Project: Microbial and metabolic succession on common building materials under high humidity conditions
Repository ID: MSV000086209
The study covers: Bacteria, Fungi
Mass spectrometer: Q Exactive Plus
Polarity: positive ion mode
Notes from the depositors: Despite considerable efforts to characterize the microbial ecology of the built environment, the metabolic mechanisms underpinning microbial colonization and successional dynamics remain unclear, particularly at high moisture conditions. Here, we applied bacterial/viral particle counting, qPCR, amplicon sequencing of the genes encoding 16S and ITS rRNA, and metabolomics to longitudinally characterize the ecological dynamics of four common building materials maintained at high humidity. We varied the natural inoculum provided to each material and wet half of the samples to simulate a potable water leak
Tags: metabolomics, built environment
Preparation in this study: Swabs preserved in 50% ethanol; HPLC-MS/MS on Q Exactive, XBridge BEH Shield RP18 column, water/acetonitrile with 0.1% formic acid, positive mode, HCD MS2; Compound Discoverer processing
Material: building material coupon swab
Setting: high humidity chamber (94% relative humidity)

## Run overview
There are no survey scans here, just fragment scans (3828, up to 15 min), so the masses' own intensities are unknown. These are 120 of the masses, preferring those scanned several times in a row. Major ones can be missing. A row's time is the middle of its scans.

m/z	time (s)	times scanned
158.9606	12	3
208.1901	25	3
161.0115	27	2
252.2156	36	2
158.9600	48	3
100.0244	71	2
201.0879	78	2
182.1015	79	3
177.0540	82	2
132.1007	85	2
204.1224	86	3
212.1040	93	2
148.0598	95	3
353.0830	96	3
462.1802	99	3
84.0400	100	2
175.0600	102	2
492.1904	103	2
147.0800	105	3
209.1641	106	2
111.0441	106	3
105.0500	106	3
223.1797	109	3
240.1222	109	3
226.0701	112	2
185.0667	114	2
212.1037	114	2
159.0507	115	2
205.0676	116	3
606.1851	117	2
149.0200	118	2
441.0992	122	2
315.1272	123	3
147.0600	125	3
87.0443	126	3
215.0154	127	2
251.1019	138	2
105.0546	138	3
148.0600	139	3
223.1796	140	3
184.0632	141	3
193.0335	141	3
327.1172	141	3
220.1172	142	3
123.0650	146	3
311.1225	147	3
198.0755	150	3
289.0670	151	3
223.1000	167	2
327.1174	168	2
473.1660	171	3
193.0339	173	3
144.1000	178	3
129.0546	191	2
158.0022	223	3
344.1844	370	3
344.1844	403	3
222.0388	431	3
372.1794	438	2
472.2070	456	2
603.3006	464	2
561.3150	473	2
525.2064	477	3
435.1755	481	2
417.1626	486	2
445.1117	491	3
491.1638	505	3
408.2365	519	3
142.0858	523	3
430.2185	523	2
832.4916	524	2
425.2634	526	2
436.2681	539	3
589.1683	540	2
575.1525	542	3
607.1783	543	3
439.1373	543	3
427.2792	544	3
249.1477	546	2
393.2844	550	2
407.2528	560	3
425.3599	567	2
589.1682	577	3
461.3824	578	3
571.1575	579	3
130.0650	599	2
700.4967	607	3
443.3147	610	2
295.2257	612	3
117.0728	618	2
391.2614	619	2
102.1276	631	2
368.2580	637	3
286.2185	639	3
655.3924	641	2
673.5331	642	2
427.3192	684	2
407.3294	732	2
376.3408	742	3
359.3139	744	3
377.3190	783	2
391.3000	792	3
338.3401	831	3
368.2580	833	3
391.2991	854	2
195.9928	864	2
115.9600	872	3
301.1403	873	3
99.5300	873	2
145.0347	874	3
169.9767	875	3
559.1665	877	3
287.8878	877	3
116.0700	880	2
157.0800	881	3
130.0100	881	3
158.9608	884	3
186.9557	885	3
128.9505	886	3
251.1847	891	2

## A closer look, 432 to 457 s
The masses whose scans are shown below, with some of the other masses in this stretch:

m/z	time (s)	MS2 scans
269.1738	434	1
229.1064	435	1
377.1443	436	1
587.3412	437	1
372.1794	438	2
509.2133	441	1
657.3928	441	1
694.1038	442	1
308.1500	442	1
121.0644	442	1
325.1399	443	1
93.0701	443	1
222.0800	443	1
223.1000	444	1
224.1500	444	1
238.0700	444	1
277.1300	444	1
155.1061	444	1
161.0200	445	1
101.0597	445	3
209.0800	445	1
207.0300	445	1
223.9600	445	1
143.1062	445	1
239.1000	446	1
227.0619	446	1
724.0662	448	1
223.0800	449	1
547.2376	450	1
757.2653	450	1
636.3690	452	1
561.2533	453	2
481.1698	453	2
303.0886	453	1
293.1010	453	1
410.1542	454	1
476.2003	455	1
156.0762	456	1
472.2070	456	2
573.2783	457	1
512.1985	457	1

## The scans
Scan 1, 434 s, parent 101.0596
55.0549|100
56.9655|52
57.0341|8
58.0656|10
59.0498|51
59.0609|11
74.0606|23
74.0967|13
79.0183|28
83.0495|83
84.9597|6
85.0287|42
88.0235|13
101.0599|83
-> Composition C5H9O2+; not identified further. May be an in-source fragment.
Annotated peaks:
  m/z 55.0549 C4H7+
  m/z 57.0341 C3H5O+
  m/z 59.0498 C3H7O+
  m/z 83.0495 C5H7O+
  m/z 85.0287 C4H5O2+
  m/z 101.0599 C5H9O2+ (precursor)

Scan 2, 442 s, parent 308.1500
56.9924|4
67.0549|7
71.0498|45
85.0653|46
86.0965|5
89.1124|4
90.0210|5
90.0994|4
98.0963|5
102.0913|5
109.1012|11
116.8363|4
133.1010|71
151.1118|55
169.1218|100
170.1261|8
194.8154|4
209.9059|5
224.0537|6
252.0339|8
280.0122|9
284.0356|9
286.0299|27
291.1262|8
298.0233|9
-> Composition C13H26NO5S+; not identified further.
Annotated peaks:
  m/z 67.0549 C5H7+
  m/z 71.0498 C4H7O+
  m/z 85.0653 C5H9O+
  m/z 86.0965 C5H12N+
  m/z 98.0963 C6H12N+
  m/z 102.0913 C5H12NO+
  m/z 109.1012 C8H13+
  m/z 133.1010 C10H13+
  m/z 151.1118 C10H15O+
  m/z 169.1218 C10H17O2+
  m/z 291.1262 C13H23O5S+

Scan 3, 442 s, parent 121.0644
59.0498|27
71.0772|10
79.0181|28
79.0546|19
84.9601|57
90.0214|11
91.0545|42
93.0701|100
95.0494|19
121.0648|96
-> Composition C8H9O+; not identified further.
Annotated peaks:
  m/z 79.0181 C5H3O+
  m/z 79.0546 C6H7+
  m/z 91.0545 C7H7+
  m/z 93.0701 C7H9+
  m/z 95.0494 C6H7O+
  m/z 121.0648 C8H9O+ (precursor)

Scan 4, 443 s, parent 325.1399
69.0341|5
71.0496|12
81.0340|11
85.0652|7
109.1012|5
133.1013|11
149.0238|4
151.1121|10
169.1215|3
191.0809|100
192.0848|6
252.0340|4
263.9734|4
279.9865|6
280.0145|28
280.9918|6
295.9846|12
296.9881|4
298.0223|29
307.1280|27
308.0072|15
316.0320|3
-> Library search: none. Ranked ion formulas (unconfirmed): C15H21N2O6+, score 0.16. By mass alone: 151.1121 C10H15O+, 133.1013 C10H13+, 109.1012 C8H13+, 85.0652 C5H9O+, 81.0340 C5H5O+, 71.0496 C4H7O+.

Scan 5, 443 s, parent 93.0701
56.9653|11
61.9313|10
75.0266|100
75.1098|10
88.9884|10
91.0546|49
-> Composition C7H9+; not identified further. Some main peaks are unassigned, so the spectrum may be mixed.

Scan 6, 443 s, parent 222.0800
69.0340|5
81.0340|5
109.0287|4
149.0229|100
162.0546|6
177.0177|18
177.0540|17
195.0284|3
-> Reads as metal adduct ion.

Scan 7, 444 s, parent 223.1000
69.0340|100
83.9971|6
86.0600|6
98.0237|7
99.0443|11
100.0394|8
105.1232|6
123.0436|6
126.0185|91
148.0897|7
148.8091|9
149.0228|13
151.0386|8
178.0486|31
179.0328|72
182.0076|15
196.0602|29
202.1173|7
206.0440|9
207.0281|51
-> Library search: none. No formula scored well.

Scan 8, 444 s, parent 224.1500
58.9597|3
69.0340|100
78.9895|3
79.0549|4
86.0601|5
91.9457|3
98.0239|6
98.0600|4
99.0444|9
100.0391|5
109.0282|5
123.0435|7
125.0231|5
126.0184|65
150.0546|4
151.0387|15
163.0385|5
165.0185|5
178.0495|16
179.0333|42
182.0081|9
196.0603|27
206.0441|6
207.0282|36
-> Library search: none. No formula scored well.

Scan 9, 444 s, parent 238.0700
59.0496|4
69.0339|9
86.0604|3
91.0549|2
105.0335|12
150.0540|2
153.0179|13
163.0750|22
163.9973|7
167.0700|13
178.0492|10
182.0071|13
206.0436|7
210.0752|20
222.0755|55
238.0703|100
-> Ion formula probably C11H12NO5+.
Annotated peaks:
  m/z 59.0496 C3H7O+
  m/z 69.0339 C4H5O+
  m/z 86.0604 C4H8NO+
  m/z 105.0335 C7H5O+
  m/z 153.0179 C7H5O4+
  m/z 163.0750 C10H11O2+
  m/z 167.0700 C9H11O3+
  m/z 178.0492 C9H8NO3+
  m/z 206.0436 C10H8NO4+
  m/z 210.0752 C10H12NO4+
  m/z 238.0703 C11H12NO5+ (precursor)
Chance of each structure for C11H11NO5 [M+H]+:
  methyl 6-methoxy-3-oxo-4H-1,4-benzoxazine-8-carboxylate, COC(=O)c1cc(OC)cc2c1OCC(=O)N2: 0.04
  methyl 7-methoxy-3-oxo-4H-1,4-benzoxazine-5-carboxylate, COC(=O)c1cc(OC)cc2c1NC(=O)CO2: 0.03
  diethyl 3-cyanofuran-2,5-dicarboxylate, CCOC(=O)c1cc(C#N)c(C(=O)OCC)o1: 0.03
  something else: 0.90

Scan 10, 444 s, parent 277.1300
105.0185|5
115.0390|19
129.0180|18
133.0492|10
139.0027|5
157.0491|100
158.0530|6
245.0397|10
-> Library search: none. No formula scored well. By mass alone: 115.0390 C5H7O3+, 105.0185 C3H5O4+.

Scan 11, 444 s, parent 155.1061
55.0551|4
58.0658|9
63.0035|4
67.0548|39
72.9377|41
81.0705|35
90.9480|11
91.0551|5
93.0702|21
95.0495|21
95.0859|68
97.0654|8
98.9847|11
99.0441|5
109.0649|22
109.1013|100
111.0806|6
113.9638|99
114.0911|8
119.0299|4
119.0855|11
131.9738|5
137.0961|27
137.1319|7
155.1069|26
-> Likely formula C9H14O2 ([M+H]+, ion C9H15O2+).
Annotated peaks:
  m/z 67.0548 C5H7+
  m/z 81.0705 C6H9+
  m/z 91.0551 C7H7+
  m/z 93.0702 C7H9+
  m/z 95.0495 C6H7O+
  m/z 95.0859 C7H11+
  m/z 97.0654 C6H9O+
  m/z 99.0441 C5H7O2+
  m/z 109.0649 C7H9O+
  m/z 109.1013 C8H13+
  m/z 111.0806 C7H11O+
  m/z 119.0855 C9H11+
  m/z 137.0961 C9H13O+
  m/z 155.1069 C9H15O2+ (precursor)

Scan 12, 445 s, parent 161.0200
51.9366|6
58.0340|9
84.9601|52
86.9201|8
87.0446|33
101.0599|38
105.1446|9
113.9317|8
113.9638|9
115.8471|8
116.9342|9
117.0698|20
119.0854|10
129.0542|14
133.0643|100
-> Ion formula probably C7H6NaO3+. Another ion of the same compound would help confirm this. Some main peaks are unassigned, so the spectrum may be mixed.

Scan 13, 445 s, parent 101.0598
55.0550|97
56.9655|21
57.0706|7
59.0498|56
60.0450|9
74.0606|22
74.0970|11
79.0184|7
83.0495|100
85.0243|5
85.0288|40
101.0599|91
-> Composition C5H9O2+; not identified further.
Annotated peaks:
  m/z 55.0550 C4H7+
  m/z 57.0706 C4H9+
  m/z 59.0498 C3H7O+
  m/z 83.0495 C5H7O+
  m/z 85.0288 C4H5O2+
  m/z 101.0599 C5H9O2+ (precursor)

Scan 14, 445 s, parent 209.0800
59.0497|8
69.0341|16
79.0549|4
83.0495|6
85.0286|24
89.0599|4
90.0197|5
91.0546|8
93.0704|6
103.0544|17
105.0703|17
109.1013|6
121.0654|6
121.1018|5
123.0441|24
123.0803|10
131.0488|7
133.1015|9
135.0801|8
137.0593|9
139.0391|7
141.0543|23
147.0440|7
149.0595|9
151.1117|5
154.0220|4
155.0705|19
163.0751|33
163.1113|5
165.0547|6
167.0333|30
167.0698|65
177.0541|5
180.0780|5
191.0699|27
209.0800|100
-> Composition C11H13O4+; not identified further.
Annotated peaks:
  m/z 59.0497 C3H7O+
  m/z 69.0341 C4H5O+
  m/z 79.0549 C6H7+
  m/z 83.0495 C5H7O+
  m/z 85.0286 C4H5O2+
  m/z 89.0599 C4H9O2+
  m/z 91.0546 C7H7+
  m/z 93.0704 C7H9+
  m/z 103.0544 C8H7+
  m/z 105.0703 C8H9+
  m/z 109.1013 C8H13+
  m/z 121.0654 C8H9O+
  m/z 121.1018 C9H13+
  m/z 123.0441 C7H7O2+
  m/z 123.0803 C8H11O+
  m/z 131.0488 C9H7O+
  m/z 135.0801 C9H11O+
  m/z 137.0593 C8H9O2+
  m/z 139.0391 C7H7O3+
  m/z 141.0543 C7H9O3+
  m/z 147.0440 C9H7O2+
  m/z 149.0595 C9H9O2+
  m/z 155.0705 C8H11O3+
  m/z 163.0751 C10H11O2+
  m/z 165.0547 C9H9O3+
  m/z 167.0333 C8H7O4+
  m/z 167.0698 C9H11O3+
  m/z 177.0541 C10H9O3+
  m/z 191.0699 C11H11O3+
  m/z 209.0800 C11H13O4+ (precursor)

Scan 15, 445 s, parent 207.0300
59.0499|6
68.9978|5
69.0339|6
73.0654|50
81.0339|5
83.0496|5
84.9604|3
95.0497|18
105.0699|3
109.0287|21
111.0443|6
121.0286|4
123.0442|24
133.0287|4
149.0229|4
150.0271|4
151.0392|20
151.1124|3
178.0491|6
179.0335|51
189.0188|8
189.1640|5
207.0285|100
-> Ion formula probably C10H7O5+.
Annotated peaks:
  m/z 68.9978 C3HO2+
  m/z 109.0287 C6H5O2+
  m/z 121.0286 C7H5O2+
  m/z 123.0442 C7H7O2+
  m/z 133.0287 C8H5O2+
  m/z 149.0229 C8H5O3+
  m/z 151.0392 C8H7O3+
  m/z 179.0335 C9H7O4+
  m/z 207.0285 C10H7O5+ (precursor)

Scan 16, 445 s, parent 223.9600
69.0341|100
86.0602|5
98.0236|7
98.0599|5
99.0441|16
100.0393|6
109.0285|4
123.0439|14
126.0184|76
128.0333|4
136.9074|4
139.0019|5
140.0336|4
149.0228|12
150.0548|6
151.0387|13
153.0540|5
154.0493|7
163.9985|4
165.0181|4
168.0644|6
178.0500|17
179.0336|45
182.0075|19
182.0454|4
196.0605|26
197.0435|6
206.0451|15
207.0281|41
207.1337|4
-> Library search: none. No formula scored well.

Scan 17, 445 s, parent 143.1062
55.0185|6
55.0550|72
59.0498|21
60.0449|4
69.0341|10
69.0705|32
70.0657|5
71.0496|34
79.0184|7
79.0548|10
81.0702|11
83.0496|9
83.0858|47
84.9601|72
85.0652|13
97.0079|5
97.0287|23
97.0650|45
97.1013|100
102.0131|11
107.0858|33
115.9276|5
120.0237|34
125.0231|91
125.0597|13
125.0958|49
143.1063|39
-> Likely formula C8H14O2 ([M+H]+, ion C8H15O2+).
Annotated peaks:
  m/z 55.0185 C3H3O+
  m/z 55.0550 C4H7+
  m/z 59.0498 C3H7O+
  m/z 69.0341 C4H5O+
  m/z 69.0705 C5H9+
  m/z 71.0496 C4H7O+
  m/z 79.0548 C6H7+
  m/z 81.0702 C6H9+
  m/z 83.0496 C5H7O+
  m/z 83.0858 C6H11+
  m/z 85.0652 C5H9O+
  m/z 97.0650 C6H9O+
  m/z 97.1013 C7H13+
  m/z 107.0858 C8H11+
  m/z 125.0958 C8H13O+
  m/z 143.1063 C8H15O2+ (precursor)

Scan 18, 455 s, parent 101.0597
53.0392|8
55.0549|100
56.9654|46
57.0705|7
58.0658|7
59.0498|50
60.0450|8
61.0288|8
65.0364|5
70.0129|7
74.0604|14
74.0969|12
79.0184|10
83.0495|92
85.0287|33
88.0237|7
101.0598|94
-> Likely formula C5H8O2 ([M+H]+, ion C5H9O2+).
Annotated peaks:
  m/z 53.0392 C4H5+
  m/z 55.0549 C4H7+
  m/z 57.0705 C4H9+
  m/z 59.0498 C3H7O+
  m/z 61.0288 C2H5O2+
  m/z 83.0495 C5H7O+
  m/z 85.0287 C4H5O2+
  m/z 101.0598 C5H9O2+ (precursor)
Chance of each structure for C5H8O2 [M+H]+:
  Acetylacetone, CC(=O)CC(C)=O: 0.19
  4-Oxopentanal, CC(=O)CCC=O: 0.10
  Glutaraldehyde, O=CCCCC=O: 0.09
  something else: 0.62

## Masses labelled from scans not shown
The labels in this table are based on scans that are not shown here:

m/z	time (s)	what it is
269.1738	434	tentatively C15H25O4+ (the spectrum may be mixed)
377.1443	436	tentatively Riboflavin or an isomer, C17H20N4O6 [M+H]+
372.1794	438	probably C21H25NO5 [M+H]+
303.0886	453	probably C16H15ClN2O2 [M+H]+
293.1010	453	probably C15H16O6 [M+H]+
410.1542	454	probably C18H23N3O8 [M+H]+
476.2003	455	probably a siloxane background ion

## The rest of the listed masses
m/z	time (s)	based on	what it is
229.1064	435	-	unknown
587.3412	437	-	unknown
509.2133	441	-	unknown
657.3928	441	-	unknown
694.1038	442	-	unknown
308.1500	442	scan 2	C13H26NO5S+
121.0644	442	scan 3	C8H9O+
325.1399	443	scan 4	unknown
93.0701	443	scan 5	probably C7H9+ (the spectrum may be mixed)
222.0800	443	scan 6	probably a metal adduct ion
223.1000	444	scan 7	unknown
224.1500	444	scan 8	unknown
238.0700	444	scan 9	tentatively C11H12NO5+
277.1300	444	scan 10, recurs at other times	unknown (perhaps background, or a peak's tail)
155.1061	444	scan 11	probably C9H14O2 [M+H]+
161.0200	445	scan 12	tentatively C7H6NaO3+ (the spectrum may be mixed)
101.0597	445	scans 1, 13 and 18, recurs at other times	probably C5H8O2 [M+H]+ (perhaps background, or a peak's tail)
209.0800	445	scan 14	C11H13O4+
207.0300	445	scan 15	tentatively C10H7O5+
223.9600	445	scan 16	unknown
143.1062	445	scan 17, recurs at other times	probably C8H14O2 [M+H]+ (perhaps background, or a peak's tail)
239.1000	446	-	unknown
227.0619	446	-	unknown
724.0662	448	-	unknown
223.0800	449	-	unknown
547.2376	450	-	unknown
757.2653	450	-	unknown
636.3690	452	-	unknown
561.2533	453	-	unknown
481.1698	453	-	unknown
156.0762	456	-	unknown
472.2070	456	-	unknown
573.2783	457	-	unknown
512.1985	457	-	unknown